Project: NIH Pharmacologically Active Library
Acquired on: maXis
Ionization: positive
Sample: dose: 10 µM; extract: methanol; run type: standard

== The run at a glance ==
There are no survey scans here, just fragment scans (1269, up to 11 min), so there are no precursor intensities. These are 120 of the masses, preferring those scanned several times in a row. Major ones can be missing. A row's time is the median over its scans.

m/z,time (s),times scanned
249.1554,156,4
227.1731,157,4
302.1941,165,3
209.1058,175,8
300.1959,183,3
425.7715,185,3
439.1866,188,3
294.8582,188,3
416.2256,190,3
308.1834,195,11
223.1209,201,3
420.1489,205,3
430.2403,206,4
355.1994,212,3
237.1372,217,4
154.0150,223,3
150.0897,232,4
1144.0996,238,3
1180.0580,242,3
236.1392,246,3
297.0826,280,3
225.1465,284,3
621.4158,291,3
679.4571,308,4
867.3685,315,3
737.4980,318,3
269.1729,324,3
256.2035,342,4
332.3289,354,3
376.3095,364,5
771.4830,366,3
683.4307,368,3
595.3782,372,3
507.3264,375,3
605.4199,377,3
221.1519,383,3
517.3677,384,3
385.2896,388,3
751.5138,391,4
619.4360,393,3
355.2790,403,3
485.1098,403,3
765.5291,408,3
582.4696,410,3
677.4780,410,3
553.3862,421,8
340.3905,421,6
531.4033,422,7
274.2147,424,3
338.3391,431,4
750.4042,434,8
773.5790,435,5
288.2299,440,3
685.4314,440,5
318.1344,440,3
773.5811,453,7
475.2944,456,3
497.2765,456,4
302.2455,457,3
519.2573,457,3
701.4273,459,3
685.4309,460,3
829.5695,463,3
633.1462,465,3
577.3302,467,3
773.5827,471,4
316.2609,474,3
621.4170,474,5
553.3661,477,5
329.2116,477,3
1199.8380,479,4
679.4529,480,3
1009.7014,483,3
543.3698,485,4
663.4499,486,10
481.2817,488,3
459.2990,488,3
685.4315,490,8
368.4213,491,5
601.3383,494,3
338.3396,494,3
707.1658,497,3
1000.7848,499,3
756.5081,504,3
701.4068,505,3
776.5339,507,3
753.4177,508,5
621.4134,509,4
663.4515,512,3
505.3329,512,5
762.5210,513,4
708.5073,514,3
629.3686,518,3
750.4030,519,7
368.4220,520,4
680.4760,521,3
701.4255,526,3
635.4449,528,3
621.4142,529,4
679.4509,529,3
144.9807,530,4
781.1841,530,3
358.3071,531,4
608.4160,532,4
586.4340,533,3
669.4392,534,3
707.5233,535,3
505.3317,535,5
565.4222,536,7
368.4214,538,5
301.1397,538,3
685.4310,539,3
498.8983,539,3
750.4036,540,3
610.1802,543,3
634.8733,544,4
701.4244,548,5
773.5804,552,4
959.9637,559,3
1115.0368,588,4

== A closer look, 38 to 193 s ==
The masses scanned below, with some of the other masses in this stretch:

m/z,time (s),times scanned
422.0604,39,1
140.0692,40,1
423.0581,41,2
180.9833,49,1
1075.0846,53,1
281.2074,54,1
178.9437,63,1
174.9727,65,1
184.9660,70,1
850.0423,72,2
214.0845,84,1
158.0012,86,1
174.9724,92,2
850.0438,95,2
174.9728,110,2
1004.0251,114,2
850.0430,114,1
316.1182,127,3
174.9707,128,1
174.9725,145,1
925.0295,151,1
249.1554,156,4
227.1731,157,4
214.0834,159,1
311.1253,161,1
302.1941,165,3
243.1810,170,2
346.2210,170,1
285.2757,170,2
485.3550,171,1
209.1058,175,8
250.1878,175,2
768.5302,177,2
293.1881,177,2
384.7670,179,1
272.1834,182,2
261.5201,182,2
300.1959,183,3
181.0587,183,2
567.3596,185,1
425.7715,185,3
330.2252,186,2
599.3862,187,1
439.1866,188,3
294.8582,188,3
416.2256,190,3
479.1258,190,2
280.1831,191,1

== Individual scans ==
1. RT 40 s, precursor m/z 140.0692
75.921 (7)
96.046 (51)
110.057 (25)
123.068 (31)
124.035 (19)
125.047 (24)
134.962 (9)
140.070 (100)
C7H10NO2+; most likely C7H9NO2 as [M+H]+. No structure assigned.

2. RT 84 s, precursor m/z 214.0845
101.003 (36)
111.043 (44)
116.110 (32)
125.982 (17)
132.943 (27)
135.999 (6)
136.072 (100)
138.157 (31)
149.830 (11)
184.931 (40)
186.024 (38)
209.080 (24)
Ion formula probably C11H13NNaO2+. Another ion of the same compound would help confirm this. Much of the strong signal is not assigned to this ion.

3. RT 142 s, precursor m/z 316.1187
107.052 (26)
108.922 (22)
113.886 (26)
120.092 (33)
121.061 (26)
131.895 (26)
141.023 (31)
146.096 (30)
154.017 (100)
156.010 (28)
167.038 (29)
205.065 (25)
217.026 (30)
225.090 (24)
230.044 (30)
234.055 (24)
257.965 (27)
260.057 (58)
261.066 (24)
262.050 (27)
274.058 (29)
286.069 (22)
[M+H]+ of C17H18ClN3O; best candidate, uncertain: Bumetrizole, Cc1cc(-n2nc3ccc(Cl)cc3n2)c(O)c(C(C)(C)C)c1. Estimated probability 0.61.
Possible structures for C17H18ClN3O [M+H]+ (probability):
Bumetrizole, Cc1cc(-n2nc3ccc(Cl)cc3n2)c(O)c(C(C)(C)C)c1 61%
not listed 39%
Assigned peaks:
260.057 C13H11ClN3O+ (C4H8 lost)
167.038 C8H8ClN2+ (C9H11NO lost)
146.096 C10H12N+ (C7H7ClN2O lost)

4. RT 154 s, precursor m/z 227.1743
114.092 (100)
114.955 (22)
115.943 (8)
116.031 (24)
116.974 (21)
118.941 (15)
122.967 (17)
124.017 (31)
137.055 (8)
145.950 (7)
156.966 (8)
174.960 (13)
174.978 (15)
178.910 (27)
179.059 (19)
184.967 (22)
Ion formula C12H23N2O2+; adduct and structure open. This scan alone may not settle the call. Much of the strong signal is not assigned to this ion.

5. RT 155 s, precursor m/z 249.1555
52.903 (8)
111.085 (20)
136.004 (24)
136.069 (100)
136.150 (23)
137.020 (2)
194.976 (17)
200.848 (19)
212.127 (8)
Ion formula probably C12H22N2NaO2+. This scan alone may not settle the call. Much of the strong signal is not assigned to this ion.

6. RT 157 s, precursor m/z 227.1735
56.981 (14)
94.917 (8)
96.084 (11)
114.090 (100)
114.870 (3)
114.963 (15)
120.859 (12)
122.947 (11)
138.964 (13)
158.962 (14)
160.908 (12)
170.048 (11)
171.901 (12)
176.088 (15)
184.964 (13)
Ion formula C12H23N2O2+; adduct and structure open. This scan alone may not settle the call. Much of the strong signal is not assigned to this ion.

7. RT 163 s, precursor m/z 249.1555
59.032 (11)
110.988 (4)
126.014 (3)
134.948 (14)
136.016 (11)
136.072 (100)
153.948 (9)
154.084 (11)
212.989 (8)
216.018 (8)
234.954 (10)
Ion formula probably C12H22N2NaO2+. This scan alone may not settle the call. Estimated probability 0.80.
Assigned peaks:
136.072 C6H11NNaO+ (C6H11NO lost)

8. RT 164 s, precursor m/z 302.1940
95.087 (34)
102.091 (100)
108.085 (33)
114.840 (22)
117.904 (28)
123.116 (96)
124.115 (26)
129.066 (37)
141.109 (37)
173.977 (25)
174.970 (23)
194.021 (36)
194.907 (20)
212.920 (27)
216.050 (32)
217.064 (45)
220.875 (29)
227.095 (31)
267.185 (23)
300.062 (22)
Ion formula probably C15H28NO5+. This scan alone may not settle the call. Much of the strong signal is not assigned to this ion.

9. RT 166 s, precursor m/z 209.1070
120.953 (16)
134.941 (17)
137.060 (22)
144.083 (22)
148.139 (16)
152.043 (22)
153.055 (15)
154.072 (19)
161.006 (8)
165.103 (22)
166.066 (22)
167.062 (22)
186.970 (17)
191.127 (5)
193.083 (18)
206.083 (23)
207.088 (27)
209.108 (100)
Ion formula probably C14H13N2+. Much of the strong signal is not assigned to this ion.

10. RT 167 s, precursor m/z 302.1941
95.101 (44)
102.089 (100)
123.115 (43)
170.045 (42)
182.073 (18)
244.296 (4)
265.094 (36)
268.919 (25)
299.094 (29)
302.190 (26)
Ion formula probably C15H28NO5+. This scan alone may not settle the call. Much of the strong signal is not assigned to this ion.

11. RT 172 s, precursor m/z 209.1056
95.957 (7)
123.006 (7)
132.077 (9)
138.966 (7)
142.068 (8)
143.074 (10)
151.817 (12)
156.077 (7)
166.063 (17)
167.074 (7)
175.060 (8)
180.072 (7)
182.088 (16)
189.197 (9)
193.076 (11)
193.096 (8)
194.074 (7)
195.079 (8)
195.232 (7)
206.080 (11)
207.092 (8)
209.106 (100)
[M+H]+ of C14H12N2; best candidate, uncertain: Neocuproine, Cc1ccc2ccc3ccc(C)nc3c2n1.

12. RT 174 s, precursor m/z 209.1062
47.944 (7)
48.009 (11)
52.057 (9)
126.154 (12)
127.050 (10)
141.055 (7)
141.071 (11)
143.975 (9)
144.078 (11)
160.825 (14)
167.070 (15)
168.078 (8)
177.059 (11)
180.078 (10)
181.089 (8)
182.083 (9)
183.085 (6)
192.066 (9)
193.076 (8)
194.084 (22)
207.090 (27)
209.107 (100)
Ion formula C14H13N2+; adduct and structure open.

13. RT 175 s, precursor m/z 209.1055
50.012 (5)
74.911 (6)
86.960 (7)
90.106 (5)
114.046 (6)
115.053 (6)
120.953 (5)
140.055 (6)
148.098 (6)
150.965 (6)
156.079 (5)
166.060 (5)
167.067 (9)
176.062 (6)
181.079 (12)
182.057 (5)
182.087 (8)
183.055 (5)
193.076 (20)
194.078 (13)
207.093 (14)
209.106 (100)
[M+H]+ of C14H12N2; best candidate, uncertain: Neocuproine, Cc1ccc2ccc3ccc(C)nc3c2n1.

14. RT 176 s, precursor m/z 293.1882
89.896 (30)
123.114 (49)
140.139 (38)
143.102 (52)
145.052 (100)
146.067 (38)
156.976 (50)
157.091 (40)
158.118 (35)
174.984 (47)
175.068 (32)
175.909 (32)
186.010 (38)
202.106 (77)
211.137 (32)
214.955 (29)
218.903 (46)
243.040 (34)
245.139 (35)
Ion formula probably C16H25N2O3+. This scan alone may not settle the call. Much of the strong signal is not assigned to this ion.

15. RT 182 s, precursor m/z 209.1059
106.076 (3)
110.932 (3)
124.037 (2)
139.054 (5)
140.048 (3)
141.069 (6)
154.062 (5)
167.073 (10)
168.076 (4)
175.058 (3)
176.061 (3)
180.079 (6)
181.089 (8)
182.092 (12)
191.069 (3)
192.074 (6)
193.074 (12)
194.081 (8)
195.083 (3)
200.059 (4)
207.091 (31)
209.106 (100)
C14H13N2+; most likely C14H12N2 as [M+H]+. No structure assigned.

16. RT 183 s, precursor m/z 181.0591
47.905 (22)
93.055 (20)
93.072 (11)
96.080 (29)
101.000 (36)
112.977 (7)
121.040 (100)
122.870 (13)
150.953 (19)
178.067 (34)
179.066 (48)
Ion formula probably C8H9N2O3+. Much of the strong signal is not assigned to this ion.

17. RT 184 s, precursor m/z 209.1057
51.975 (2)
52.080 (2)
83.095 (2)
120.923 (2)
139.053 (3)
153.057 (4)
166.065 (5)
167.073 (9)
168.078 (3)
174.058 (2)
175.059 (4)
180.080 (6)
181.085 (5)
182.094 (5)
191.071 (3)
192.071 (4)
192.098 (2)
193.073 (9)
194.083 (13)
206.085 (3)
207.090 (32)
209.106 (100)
Neocuproine, Cc1ccc2ccc3ccc(C)nc3c2n1; C14H12N2, [M+H]+. No standard was run.

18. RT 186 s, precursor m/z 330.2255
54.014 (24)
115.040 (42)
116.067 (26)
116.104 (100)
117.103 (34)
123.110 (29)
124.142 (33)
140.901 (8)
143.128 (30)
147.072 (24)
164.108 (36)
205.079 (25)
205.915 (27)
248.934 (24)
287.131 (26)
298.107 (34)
Ion formula probably C17H32NO5+. This scan alone may not settle the call. Much of the strong signal is not assigned to this ion.

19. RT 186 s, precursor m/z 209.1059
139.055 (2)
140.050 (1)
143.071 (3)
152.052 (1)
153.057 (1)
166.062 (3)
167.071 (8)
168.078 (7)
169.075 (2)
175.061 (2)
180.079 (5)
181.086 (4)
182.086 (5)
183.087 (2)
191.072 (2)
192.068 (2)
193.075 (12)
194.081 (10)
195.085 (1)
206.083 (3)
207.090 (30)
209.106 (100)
Neocuproine, Cc1ccc2ccc3ccc(C)nc3c2n1; C14H12N2, [M+H]+. No standard was run. Estimated probability 0.96.
Possible structures for C14H12N2 [M+H]+ (probability):
Neocuproine, Cc1ccc2ccc3ccc(C)nc3c2n1 96%
not listed 4%
Assigned peaks:
209.106 precursor
193.075 C13H9N2+ (CH4 lost)
180.079 C13H10N+ (CH3N lost)
168.078 C12H10N+ (C2H3N lost)
140.050 C10H6N+ (C4H7N lost)
139.055 C11H7+ (C3H6N2 lost)

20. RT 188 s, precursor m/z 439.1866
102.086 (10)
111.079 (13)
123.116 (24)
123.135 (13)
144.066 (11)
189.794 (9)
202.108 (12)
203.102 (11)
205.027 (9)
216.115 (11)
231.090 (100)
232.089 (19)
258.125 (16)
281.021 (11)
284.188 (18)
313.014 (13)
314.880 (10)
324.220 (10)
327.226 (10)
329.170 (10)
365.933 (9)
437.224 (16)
Neocuproine, Cc1ccc2ccc3ccc(C)nc3c2n1; C14H12N2, [2M+Na]+. No standard was run. Another ion of the same compound would help confirm this. Estimated probability 0.90.
Assigned peaks:
232.089 C15H10N3+
123.116 C9H15+

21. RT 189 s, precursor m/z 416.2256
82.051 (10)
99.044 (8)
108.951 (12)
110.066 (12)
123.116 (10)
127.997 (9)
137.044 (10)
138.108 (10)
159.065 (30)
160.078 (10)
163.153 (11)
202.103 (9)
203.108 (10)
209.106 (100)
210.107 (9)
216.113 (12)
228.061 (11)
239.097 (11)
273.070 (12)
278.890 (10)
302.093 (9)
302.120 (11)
C20H34NO8+; most likely C20H33NO8 as [M+H]+. No structure assigned. This scan alone may not settle the call. Estimated probability 0.86.
Possible structures for C20H33NO8 [M+H]+ (probability):
COC(=O)CCC(=O)OCCN1C(C)(C)CC(OC(=O)CCC(=O)O)CC1(C)C (in silico) 14%
not listed 86%
Assigned peaks:
302.120 C13H20NO7+ (C7H14O lost)
203.108 C13H15O2+
159.065 C7H11O4+
137.044 C4H9O5+
127.997 C4H2NO4+
123.116 C9H15+
99.044 C5H7O2+

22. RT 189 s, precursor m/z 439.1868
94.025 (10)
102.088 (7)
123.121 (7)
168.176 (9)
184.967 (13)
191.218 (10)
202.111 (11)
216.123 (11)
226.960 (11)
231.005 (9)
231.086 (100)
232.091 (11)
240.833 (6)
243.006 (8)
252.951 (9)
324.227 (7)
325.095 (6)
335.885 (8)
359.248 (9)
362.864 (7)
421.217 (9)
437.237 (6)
[2M+Na]+ of C14H12N2, probably Neocuproine, Cc1ccc2ccc3ccc(C)nc3c2n1. Another ion of the same compound would help confirm this. Estimated probability 0.87.
Assigned peaks:
231.086 C14H12N2Na+

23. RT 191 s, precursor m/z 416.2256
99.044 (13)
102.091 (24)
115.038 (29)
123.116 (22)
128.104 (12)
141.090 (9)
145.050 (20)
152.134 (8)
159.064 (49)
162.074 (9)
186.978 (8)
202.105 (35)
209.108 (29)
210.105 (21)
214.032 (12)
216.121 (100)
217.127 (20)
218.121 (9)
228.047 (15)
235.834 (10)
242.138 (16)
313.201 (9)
C20H34NO8+; most likely C20H33NO8 as [M+H]+. No structure assigned. This scan alone may not settle the call. Estimated probability 0.86.
Possible structures for C20H33NO8 [M+H]+ (probability):
COC(=O)CCC(=O)OCCN1C(C)(C)CC(OC(=O)CCC(=O)O)CC1(C)C (in silico) 14%
not listed 86%
Assigned peaks:
313.201 C17H29O5+ (C3H5NO3 lost)
242.138 C12H20NO4+ (C8H14O4 lost)
216.121 C10H18NO4+
214.032 C8H8NO6+
202.105 C9H16NO4+
162.074 C6H12NO4+
159.064 C7H11O4+
145.050 C6H9O4+
141.090 C8H13O2+
123.116 C9H15+
115.038 C5H7O3+
102.091 C5H12NO+
99.044 C5H7O2+

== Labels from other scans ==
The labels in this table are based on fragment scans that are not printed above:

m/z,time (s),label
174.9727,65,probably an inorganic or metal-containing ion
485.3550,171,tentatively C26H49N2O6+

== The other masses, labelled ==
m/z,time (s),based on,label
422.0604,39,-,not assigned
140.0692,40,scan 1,probably C7H9NO2 [M+H]+
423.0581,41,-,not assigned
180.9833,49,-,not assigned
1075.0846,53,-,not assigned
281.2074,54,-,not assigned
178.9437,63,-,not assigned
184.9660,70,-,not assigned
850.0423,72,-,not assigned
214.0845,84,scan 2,tentatively C11H13NNaO2+ (the spectrum may be mixed)
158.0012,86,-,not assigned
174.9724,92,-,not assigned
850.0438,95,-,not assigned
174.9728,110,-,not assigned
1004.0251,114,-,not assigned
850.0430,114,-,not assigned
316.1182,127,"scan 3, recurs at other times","tentatively Bumetrizole, C17H18ClN3O [M+H]+, usually a lab contaminant (perhaps background, or a peak's tail)"
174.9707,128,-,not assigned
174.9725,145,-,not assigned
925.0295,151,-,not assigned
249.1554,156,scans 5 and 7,tentatively C12H22N2NaO2+ (the spectrum may be mixed)
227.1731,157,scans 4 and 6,probably C12H23N2O2+ (the spectrum may be mixed)
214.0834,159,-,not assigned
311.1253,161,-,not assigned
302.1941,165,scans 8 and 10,tentatively C15H28NO5+ (the spectrum may be mixed)
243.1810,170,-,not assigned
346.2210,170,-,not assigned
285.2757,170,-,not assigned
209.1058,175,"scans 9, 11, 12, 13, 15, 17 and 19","likely Neocuproine, C14H12N2 [M+H]+"
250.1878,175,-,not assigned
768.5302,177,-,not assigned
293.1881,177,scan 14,tentatively C16H25N2O3+ (the spectrum may be mixed)
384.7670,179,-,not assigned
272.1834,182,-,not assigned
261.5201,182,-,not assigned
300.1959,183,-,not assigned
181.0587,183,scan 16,tentatively C8H9N2O3+ (the spectrum may be mixed)
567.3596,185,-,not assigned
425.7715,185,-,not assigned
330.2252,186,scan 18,tentatively C17H32NO5+ (the spectrum may be mixed)
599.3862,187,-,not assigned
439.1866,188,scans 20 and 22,"likely Neocuproine, C14H12N2 [2M+Na]+"
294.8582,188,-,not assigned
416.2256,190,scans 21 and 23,probably C20H33NO8 [M+H]+
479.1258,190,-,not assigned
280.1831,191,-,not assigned